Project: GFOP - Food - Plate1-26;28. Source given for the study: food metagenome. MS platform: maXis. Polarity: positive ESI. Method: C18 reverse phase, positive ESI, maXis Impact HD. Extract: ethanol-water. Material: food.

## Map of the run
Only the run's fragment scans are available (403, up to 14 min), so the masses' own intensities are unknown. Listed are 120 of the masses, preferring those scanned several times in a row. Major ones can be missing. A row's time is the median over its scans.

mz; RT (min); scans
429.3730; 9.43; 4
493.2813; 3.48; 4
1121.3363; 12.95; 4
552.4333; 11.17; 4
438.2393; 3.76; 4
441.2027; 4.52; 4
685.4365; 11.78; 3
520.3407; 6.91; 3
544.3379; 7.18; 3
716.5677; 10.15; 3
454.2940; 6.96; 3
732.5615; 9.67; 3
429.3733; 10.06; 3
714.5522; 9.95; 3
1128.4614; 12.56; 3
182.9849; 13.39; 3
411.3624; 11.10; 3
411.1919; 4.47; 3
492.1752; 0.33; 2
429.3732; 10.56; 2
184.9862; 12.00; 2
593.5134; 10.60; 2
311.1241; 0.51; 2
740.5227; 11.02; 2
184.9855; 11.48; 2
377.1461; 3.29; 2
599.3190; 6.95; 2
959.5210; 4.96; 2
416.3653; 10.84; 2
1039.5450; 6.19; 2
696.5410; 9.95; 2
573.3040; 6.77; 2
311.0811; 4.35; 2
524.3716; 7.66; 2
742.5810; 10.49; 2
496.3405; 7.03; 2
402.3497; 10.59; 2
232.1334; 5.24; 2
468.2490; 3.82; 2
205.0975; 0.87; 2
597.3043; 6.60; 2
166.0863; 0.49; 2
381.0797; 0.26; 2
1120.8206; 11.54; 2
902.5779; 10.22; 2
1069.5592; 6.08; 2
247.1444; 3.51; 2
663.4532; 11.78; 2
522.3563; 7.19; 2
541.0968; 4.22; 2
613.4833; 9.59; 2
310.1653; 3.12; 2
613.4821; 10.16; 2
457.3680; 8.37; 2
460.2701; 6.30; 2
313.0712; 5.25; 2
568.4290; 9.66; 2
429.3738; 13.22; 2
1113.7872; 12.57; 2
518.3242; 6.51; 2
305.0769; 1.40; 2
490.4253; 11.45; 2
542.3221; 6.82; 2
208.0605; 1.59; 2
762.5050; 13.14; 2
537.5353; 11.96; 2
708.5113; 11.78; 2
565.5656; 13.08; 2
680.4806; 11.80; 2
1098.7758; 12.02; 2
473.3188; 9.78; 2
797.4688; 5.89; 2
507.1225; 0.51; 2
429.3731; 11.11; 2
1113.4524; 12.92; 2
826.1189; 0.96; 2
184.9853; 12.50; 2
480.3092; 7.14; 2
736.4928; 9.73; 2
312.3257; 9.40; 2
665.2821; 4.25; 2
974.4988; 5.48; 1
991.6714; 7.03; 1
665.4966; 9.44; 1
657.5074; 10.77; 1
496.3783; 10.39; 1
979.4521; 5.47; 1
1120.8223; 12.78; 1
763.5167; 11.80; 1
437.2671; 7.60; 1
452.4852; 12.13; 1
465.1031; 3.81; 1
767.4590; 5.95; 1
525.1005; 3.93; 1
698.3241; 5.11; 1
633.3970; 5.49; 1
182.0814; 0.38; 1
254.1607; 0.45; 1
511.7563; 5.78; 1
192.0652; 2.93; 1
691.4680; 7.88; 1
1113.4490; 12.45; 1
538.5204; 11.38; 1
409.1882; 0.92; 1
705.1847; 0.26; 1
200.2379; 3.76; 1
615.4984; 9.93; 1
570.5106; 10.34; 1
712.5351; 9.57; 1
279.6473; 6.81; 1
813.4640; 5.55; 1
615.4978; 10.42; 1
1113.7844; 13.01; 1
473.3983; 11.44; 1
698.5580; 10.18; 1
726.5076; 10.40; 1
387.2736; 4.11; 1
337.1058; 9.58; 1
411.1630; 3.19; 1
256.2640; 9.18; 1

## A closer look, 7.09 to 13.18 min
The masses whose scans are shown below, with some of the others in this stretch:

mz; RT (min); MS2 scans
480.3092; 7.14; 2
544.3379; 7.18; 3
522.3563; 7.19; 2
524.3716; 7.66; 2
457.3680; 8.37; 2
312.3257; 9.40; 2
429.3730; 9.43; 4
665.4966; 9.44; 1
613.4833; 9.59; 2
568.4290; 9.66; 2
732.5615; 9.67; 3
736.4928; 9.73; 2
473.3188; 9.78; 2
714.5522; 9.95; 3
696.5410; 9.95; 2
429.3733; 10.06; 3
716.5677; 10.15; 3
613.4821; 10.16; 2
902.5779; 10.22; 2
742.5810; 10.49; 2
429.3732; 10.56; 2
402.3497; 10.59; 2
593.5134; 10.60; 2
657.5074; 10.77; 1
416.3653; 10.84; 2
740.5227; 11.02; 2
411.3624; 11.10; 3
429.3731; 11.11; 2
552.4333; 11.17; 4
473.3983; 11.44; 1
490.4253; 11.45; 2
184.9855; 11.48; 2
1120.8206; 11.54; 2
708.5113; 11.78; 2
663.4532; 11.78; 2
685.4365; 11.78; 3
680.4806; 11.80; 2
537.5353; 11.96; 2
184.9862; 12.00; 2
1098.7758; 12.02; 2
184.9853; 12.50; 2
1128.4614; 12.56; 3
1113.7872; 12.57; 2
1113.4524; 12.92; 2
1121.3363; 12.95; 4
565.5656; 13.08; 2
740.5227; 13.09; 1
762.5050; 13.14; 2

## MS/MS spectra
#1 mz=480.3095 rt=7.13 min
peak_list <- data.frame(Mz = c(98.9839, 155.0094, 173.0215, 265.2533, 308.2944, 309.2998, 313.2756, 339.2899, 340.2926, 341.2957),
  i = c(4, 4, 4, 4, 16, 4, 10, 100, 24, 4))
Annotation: Level 3: LPE 18:1 | C23H46NO7P | [M+H]+.
Fragment ions: 173.0215 C3H10O6P+; 265.2533 C18H33O+; 308.2944 C20H38NO+; 339.2899 C21H39O3+

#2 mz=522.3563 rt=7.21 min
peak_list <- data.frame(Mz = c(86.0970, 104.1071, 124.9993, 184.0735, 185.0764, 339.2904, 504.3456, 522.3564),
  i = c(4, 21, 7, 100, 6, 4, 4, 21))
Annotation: Lipid: LPC 18:1 (C26H52NO7P, [M+H]+). The chain is known only by its carbons and double bonds.
Fragment ions: 86.0970 C5H12N+; 104.1071 C5H14NO+; 124.9993 C2H6O4P+; 184.0735 C5H15NO4P+; 339.2904 C21H39O3+; 504.3456 C26H51NO6P+ loss of H2O; 522.3564 C26H53NO7P+ (precursor)

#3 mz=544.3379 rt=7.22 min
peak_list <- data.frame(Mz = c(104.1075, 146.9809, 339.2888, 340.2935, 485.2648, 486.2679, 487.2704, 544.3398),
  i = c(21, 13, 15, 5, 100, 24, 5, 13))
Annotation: Appears at about the same time as scan 2, and the two masses fit one molecule, C26H52NO7P, as [M+H]+ there and [M+Na]+ here. So this ion is probably C26H52NNaO7P+.
Fragment ions: 104.1075 C5H14NO+; 146.9809 C2H5NaO4P+; 485.2648 C23H43NaO7P+ loss of C3H9N; 544.3398 C26H52NNaO7P+ (precursor)

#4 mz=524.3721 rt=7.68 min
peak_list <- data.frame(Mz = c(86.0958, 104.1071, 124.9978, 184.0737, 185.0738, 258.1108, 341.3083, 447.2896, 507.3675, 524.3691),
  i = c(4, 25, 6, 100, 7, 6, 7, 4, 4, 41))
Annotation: Lipid: LPC 18:0 (C26H54NO7P, [M+H]+).
Fragment ions: 86.0958 C5H12N+; 104.1071 C5H14NO+; 184.0737 C5H15NO4P+; 258.1108 C8H21NO6P+; 524.3691 C26H55NO7P+ (precursor)

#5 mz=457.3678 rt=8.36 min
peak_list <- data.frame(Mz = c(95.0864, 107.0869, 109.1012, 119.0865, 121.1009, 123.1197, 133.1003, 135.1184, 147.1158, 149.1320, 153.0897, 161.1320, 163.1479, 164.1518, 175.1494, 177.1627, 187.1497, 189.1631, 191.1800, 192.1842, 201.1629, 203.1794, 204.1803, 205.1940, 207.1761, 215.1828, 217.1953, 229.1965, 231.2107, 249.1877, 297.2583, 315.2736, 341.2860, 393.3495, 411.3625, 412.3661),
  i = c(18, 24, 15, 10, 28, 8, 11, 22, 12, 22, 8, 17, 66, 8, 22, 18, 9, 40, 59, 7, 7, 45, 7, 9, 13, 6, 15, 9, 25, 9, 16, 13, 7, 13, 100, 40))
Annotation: Likely formula C30H48O3 ([M+H]+, ion C30H49O3+). (p = 0.95). Likely class: Prenol lipids.
Fragment ions: 95.0864 C7H11+; 109.1012 C8H13+; 119.0865 C9H11+; 121.1009 C9H13+; 133.1003 C10H13+; 149.1320 C11H17+; 161.1320 C12H17+; 163.1479 C12H19+; 189.1631 C14H21+; 191.1800 C14H23+; 201.1629 C15H21+; 203.1794 C15H23+; 217.1953 C16H25+; 231.2107 C17H27+; 297.2583 C22H33+; 411.3625 C29H47O+ loss of CH2O2

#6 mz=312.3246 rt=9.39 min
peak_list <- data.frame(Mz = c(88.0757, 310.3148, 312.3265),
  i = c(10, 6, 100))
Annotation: Likely formula C20H41NO ([M+H]+, ion C20H42NO+). (p = 0.94).
Fragment ions: 88.0757 C4H10NO+; 312.3265 C20H42NO+ (precursor)

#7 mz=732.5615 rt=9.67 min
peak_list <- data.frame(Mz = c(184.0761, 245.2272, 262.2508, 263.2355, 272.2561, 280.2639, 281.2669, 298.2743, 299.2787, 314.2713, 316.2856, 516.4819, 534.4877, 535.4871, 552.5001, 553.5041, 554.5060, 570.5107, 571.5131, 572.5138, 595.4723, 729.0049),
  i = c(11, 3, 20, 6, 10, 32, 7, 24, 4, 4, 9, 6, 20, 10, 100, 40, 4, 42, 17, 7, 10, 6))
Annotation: Likely formula C40H77NO10 ([M+H]+, ion C40H78NO10+). (p = 0.99).
Fragment ions: 184.0761 C12H10NO+; 280.2639 C18H34NO+; 298.2743 C18H36NO2+; 316.2856 C18H38NO3+; 534.4877 C34H64NO3+; 535.4871 C38H63O+; 552.5001 C34H66NO4+; 570.5107 C34H68NO5+

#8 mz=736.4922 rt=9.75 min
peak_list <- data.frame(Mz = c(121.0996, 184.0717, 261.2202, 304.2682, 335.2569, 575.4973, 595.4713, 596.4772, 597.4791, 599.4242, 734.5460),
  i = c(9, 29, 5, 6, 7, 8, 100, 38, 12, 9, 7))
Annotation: Ion formula C41H71NO8P+; adduct and structure open. (p = 1.00).
Fragment ions: 261.2202 C18H29O+; 335.2569 C21H35O3+; 595.4713 C39H63O4+; 599.4242 C37H60O4P+

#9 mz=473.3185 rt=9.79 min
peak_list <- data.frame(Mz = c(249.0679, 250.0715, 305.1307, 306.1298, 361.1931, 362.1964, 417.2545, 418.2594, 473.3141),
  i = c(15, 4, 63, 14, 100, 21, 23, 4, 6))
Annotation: Likely formula C29H45O3P ([M+H]+, ion C29H46O3P+). (p = 0.94). Likely class: Benzene and substituted derivatives.
Chance of each structure for C29H45O3P [M+H]+: CC(C)(C)c1ccc(OP(C)(=O)Oc2ccc(C(C)(C)C)cc2C(C)(C)C)c(C(C)(C)C)c1: 0.25; bis(2,4-ditert-butylphenyl) methyl phosphite, COP(Oc1ccc(C(C)(C)C)cc1C(C)(C)C)Oc1ccc(C(C)(C)C)cc1C(C)(C)C: 0.14; Cc1cc(C(C)(C)C)c(OP(O)Oc2ccc(C(C)(C)C)cc2C(C)(C)C)c(C(C)(C)C)c1: 0.11; none of these: 0.50
Fragment ions: 249.0679 C13H14O3P+; 305.1307 C17H22O3P+; 361.1931 C21H30O3P+; 417.2545 C25H38O3P+ loss of C4H8; 473.3141 C29H46O3P+ (precursor)

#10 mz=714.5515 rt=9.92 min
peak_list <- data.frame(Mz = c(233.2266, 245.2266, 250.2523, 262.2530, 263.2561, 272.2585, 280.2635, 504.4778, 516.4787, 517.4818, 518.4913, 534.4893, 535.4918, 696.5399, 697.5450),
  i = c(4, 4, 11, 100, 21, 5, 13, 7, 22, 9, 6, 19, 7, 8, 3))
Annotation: A weak lead: HexCer 34:2;O3, C40H75NO9, [M+H]+. (p = 0.60).
Fragment ions: 233.2266 C17H29+; 245.2266 C18H29+; 250.2523 C17H32N+; 262.2530 C18H32N+; 272.2585 C16H34NO2+; 280.2635 C18H34NO+; 504.4778 C33H62NO2+; 516.4787 C34H62NO2+; 518.4913 C34H64NO2+; 534.4893 C34H64NO3+; 696.5399 C40H74NO8+ loss of H2O

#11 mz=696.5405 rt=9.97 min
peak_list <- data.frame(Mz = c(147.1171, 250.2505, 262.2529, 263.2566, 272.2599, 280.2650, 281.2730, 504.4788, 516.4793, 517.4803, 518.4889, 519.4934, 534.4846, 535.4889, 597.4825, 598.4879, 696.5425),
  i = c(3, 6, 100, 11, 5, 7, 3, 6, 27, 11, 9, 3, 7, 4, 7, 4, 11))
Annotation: Appears at about the same time as scan 10, and the two masses fit one molecule, C40H75NO9, as [M+H]+ there and [M+H-H2O]+ here. The ion is then C40H74NO8+.
Fragment ions: 262.2529 C18H32N+; 272.2599 C16H34NO2+; 280.2650 C18H34NO+; 504.4788 C33H62NO2+; 516.4793 C34H62NO2+; 535.4889 C38H63O+; 696.5425 C40H74NO8+ (precursor)

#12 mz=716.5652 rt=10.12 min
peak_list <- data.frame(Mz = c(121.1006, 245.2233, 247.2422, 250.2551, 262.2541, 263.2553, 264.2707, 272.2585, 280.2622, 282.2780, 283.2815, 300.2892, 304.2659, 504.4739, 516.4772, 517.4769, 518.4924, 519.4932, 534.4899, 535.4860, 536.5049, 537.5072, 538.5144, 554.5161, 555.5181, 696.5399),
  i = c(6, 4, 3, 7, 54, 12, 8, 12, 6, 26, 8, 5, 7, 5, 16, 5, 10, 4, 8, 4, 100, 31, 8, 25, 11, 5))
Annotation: Likely formula C40H77NO9 ([M+H]+, ion C40H78NO9+). (p = 0.94).
Fragment ions: 121.1006 C9H13+; 262.2541 C18H32N+; 272.2585 C16H34NO2+; 282.2780 C18H36NO+; 300.2892 C18H38NO2+; 518.4924 C34H64NO2+; 534.4899 C34H64NO3+; 536.5049 C34H66NO3+; 554.5161 C34H68NO4+

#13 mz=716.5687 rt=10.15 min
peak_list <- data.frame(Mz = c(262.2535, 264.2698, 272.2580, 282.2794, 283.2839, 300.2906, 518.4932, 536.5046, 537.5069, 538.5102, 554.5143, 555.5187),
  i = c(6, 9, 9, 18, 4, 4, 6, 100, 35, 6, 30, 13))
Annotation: Likely formula C40H77NO9 ([M+H]+, ion C40H78NO9+). (p = 0.99).
Fragment ions: 262.2535 C18H32N+; 264.2698 C18H34N+; 272.2580 C16H34NO2+; 282.2794 C18H36NO+; 518.4932 C34H64NO2+; 536.5046 C34H66NO3+; 554.5143 C34H68NO4+

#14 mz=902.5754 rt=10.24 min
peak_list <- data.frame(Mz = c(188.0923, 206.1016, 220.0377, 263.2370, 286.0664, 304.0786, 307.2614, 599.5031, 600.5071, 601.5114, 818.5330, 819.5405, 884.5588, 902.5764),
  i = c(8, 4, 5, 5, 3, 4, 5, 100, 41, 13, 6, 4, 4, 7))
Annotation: Ion formula C47H85NO13P+; adduct and structure open. (p = 0.98).
Fragment ions: 188.0923 C8H14NO4+; 206.1016 C8H16NO5+; 220.0377 C7H11NO5P+; 263.2370 C18H31O+; 599.5031 C39H67O4+; 818.5330 C46H77NO9P+; 902.5764 C47H85NO13P+ (precursor)

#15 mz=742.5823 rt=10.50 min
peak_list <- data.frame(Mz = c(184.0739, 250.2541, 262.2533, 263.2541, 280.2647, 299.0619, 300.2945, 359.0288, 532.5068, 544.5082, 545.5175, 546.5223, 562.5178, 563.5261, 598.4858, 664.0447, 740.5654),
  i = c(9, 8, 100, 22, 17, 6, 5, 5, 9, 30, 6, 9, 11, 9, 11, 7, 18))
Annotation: Likely formula C42H79NO9 ([M+H]+, ion C42H80NO9+). (p = 0.96). Likely class: Sphingolipids.
Fragment ions: 250.2541 C17H32N+; 262.2533 C18H32N+; 280.2647 C18H34NO+; 532.5068 C35H66NO2+; 544.5082 C36H66NO2+; 546.5223 C36H68NO2+; 562.5178 C36H68NO3+

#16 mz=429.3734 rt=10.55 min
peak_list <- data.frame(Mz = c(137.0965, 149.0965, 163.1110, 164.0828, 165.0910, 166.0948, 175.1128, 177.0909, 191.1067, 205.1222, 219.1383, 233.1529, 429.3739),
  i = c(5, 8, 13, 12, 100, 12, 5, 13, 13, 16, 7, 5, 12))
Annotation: Ion formula C29H49O2+; adduct and structure open. (p = 0.96).
Fragment ions: 137.0965 C9H13O+; 149.0965 C10H13O+; 163.1110 C11H15O+; 164.0828 C10H12O2+•; 165.0910 C10H13O2+; 177.0909 C11H13O2+; 191.1067 C12H15O2+; 205.1222 C13H17O2+; 219.1383 C14H19O2+; 233.1529 C15H21O2+; 429.3739 C29H49O2+ (precursor)

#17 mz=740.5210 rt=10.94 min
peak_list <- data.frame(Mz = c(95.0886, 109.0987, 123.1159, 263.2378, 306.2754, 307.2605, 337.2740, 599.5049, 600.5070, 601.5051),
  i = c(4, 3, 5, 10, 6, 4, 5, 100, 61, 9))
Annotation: [M+H]+ of PE 36:4, C41H74NO8P (rule-based lipid annotation). Sum composition; the individual chains are not resolved.
Fragment ions: 263.2378 C18H31O+; 337.2740 C21H37O3+; 599.5049 C39H67O4+

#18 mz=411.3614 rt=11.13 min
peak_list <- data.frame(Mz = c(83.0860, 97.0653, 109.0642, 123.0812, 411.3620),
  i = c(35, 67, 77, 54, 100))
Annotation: Likely formula C29H46O ([M+H]+, ion C29H47O+). (p = 0.97).
Chance of each structure for C29H46O [M+H]+: Stigmasta-4,22-dien-3-one, CCC(C=CC(C)C1CCC2C3CCC4=CC(=O)CCC4(C)C3CCC12C)C(C)C: 0.42; CC(C)=C(C)CCC(C)C1CCC2C3C(C)CC4=CC(=O)CCC4(C)C3CCC12C: 0.08; C=C(CCC(C)C1CCC2C3CCC4=CC(=O)CCC4(C)C3CCC12C)C(C)(C)C: 0.05; C=C(C)C(C)(C)CCC(C)C1CCC2C3CCC4=CC(=O)CCC4(C)C3CCC12C: 0.05; C=C(CCC(C)C1CCC2C3CCC4=CC(=O)CCC4(C)C3CCC12C)C(C)CC: 0.03; none of these: 0.37
Fragment ions: 83.0860 C6H11+; 97.0653 C6H9O+; 109.0642 C7H9O+; 123.0812 C8H11O+; 411.3620 C29H47O+ (precursor)

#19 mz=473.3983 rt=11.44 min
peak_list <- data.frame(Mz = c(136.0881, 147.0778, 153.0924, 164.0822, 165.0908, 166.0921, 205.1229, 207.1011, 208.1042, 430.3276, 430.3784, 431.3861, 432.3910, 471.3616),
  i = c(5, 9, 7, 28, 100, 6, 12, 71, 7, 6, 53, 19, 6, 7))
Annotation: [M+H]+ of C31H52O3; a weak lead is alpha-TOCHOPHERYL ACETATE, CC(=O)Oc1c(C)c(C)c2c(c1C)CCC(C)(CCCC(C)CCCC(C)CCCC(C)C)O2 or something close to it. A better scan would help confirm this. (p = 0.55).
Fragment ions: 165.0908 C10H13O2+; 205.1229 C13H17O2+; 207.1011 C12H15O3+

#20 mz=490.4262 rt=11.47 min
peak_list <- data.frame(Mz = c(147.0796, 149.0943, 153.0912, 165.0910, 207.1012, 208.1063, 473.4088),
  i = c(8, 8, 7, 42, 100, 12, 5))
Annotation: Appears at about the same time as scan 19, and together they fit one molecule, C31H52O3, as [M+H]+ there and [M+NH4]+ here. C31H52O3, [M+NH4]+: alpha-TOCHOPHERYL ACETATE or an isomer (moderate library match). CC(=O)Oc1c(C)c(C)c2c(c1C)CCC(C)(CCCC(C)CCCC(C)CCCC(C)C)O2 Chain isomers are possible.
Fragment ions: 147.0796 C10H11O+; 153.0912 C9H13O2+; 165.0910 C10H13O2+; 207.1012 C12H15O3+

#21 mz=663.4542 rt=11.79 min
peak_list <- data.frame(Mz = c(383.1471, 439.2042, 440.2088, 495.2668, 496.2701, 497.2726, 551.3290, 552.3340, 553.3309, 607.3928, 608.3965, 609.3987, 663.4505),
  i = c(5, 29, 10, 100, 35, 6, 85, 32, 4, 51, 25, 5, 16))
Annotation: [M+H]+, C42H63O4P, CC(C)(C)c1ccc(OP(=O)(Oc2ccc(C(C)(C)C)cc2C(C)(C)C)Oc2ccc(C(C)(C)C)cc2C(C)(C)C)c(C(C)(C)C)c1, Tris(2,4-di-tert-butylphenyl)phosphate [level 2].
Fragment ions: 439.2042 C26H32O4P+; 495.2668 C30H40O4P+; 551.3290 C34H48O4P+; 607.3928 C38H56O4P+ loss of C4H8; 663.4505 C42H64O4P+ (precursor)

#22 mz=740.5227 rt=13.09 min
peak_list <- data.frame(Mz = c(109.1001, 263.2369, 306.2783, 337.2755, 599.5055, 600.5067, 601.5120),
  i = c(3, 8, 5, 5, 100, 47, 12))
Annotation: [M+H]+ of PE 36:4, C41H74NO8P (rule-based lipid annotation).
Fragment ions: 263.2369 C18H31O+; 306.2783 C20H36NO+; 337.2755 C21H37O3+; 599.5055 C39H67O4+

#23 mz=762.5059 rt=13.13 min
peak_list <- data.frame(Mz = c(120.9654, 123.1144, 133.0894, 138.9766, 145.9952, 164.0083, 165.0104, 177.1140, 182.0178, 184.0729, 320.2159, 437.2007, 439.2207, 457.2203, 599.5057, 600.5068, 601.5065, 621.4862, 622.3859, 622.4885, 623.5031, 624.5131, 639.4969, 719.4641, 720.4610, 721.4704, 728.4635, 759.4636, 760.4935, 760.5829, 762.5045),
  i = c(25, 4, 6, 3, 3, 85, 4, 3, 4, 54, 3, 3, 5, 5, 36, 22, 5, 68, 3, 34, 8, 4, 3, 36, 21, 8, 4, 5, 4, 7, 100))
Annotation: Elutes with scan 22, and together they fit one molecule, C41H74NO8P, as [M+H]+ there and [M+Na]+ here. That would make the ion C41H74NNaO8P+.
Fragment ions: 164.0083 C2H8NNaO4P+; 439.2207 C21H37NaO6P+; 599.5057 C39H67O4+; 624.5131 C37H71NO4P+; 719.4641 C39H69NaO8P+ loss of C2H5N; 720.4610 C38H68NNaO8P+ loss of C3H6; 762.5045 C41H74NNaO8P+ (precursor)

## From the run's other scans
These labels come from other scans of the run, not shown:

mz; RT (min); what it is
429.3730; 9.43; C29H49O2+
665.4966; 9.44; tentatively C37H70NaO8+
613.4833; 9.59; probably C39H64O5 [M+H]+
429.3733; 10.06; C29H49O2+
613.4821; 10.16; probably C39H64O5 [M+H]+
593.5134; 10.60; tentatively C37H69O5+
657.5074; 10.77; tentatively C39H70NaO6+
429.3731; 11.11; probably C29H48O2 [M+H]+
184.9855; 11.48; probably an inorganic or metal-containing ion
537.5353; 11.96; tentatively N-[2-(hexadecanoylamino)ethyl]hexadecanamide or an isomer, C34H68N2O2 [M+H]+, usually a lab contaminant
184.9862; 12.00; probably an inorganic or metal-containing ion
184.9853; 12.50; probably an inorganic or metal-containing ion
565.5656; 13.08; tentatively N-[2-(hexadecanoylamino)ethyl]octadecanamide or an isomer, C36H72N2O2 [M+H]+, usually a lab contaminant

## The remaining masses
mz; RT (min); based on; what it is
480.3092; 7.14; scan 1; LPE 18:1, C23H46NO7P [M+H]+
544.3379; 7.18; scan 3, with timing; probably [M+Na]+ of the molecule that gives 522.3563 (LPC 18:1)
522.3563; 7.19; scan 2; LPC 18:1, C26H52NO7P [M+H]+
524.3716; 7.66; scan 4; LPC 18:0, C26H54NO7P [M+H]+
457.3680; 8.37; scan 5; probably C30H48O3 [M+H]+
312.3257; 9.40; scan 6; probably C20H41NO [M+H]+
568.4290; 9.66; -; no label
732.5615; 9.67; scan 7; probably C40H77NO10 [M+H]+
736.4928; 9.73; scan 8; C41H71NO8P+
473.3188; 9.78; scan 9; probably C29H45O3P [M+H]+
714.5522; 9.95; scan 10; tentatively HexCer 34:2;O3, C40H75NO9 [M+H]+
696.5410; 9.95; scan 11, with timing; probably [M+H-H2O]+ of the molecule that gives 714.5522 (tentatively HexCer 34:2;O3)
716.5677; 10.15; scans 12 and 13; probably C40H77NO9 [M+H]+
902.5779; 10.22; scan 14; C47H85NO13P+
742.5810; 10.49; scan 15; probably C42H79NO9 [M+H]+
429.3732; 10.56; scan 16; C29H49O2+
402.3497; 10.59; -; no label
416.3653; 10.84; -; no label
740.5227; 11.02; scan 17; PE 36:4, C41H74NO8P [M+H]+
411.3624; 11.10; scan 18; probably C29H46O [M+H]+
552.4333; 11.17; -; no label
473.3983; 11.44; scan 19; tentatively alpha-TOCHOPHERYL ACETATE or an isomer, C31H52O3 [M+H]+
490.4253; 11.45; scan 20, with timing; probably [M+NH4]+ of the molecule that gives 473.3983 (tentatively alpha-TOCHOPHERYL ACETATE or an isomer)
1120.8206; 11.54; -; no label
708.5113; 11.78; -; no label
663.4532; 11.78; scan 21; putatively Tris(2,4-di-tert-butylphenyl)phosphate, C42H63O4P [M+H]+, usually a lab contaminant
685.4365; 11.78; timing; probably [M+Na]+ of the molecule that gives 663.4532 (putatively Tris(2,4-di-tert-butylphenyl)phosphate), usually a lab contaminant
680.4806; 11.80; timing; probably [M+NH4]+ of the molecule that gives 663.4532 (putatively Tris(2,4-di-tert-butylphenyl)phosphate), usually a lab contaminant
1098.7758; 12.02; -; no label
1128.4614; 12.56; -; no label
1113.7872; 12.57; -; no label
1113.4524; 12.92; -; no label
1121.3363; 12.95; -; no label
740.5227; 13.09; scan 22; PE 36:4, C41H74NO8P [M+H]+
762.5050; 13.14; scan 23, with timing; probably [M+Na]+ of the molecule that gives 740.5227 (PE 36:4)

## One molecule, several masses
- At 7.19 min, 2 masses probably come from one molecule, LPC 18:1 (C26H52NO7P): 522.3563 [M+H]+ and 544.3379 [M+Na]+.
- At 9.95 min, 2 masses probably come from one molecule, tentatively HexCer 34:2;O3 (C40H75NO9): 714.5522 [M+H]+ and 696.5410 [M+H-H2O]+.
- At 11.44 min, 2 masses probably come from one molecule, tentatively alpha-TOCHOPHERYL ACETATE or an isomer (C31H52O3): 473.3983 [M+H]+ and 490.4253 [M+NH4]+.
- At 11.78 min, 3 masses probably come from one molecule, putatively Tris(2,4-di-tert-butylphenyl)phosphate (C42H63O4P), usually a lab contaminant: 663.4532 [M+H]+, 685.4365 [M+Na]+ and 680.4806 [M+NH4]+.
- At 13.09 min, 2 masses probably come from one molecule, PE 36:4 (C41H74NO8P): 740.5227 [M+H]+ and 762.5050 [M+Na]+.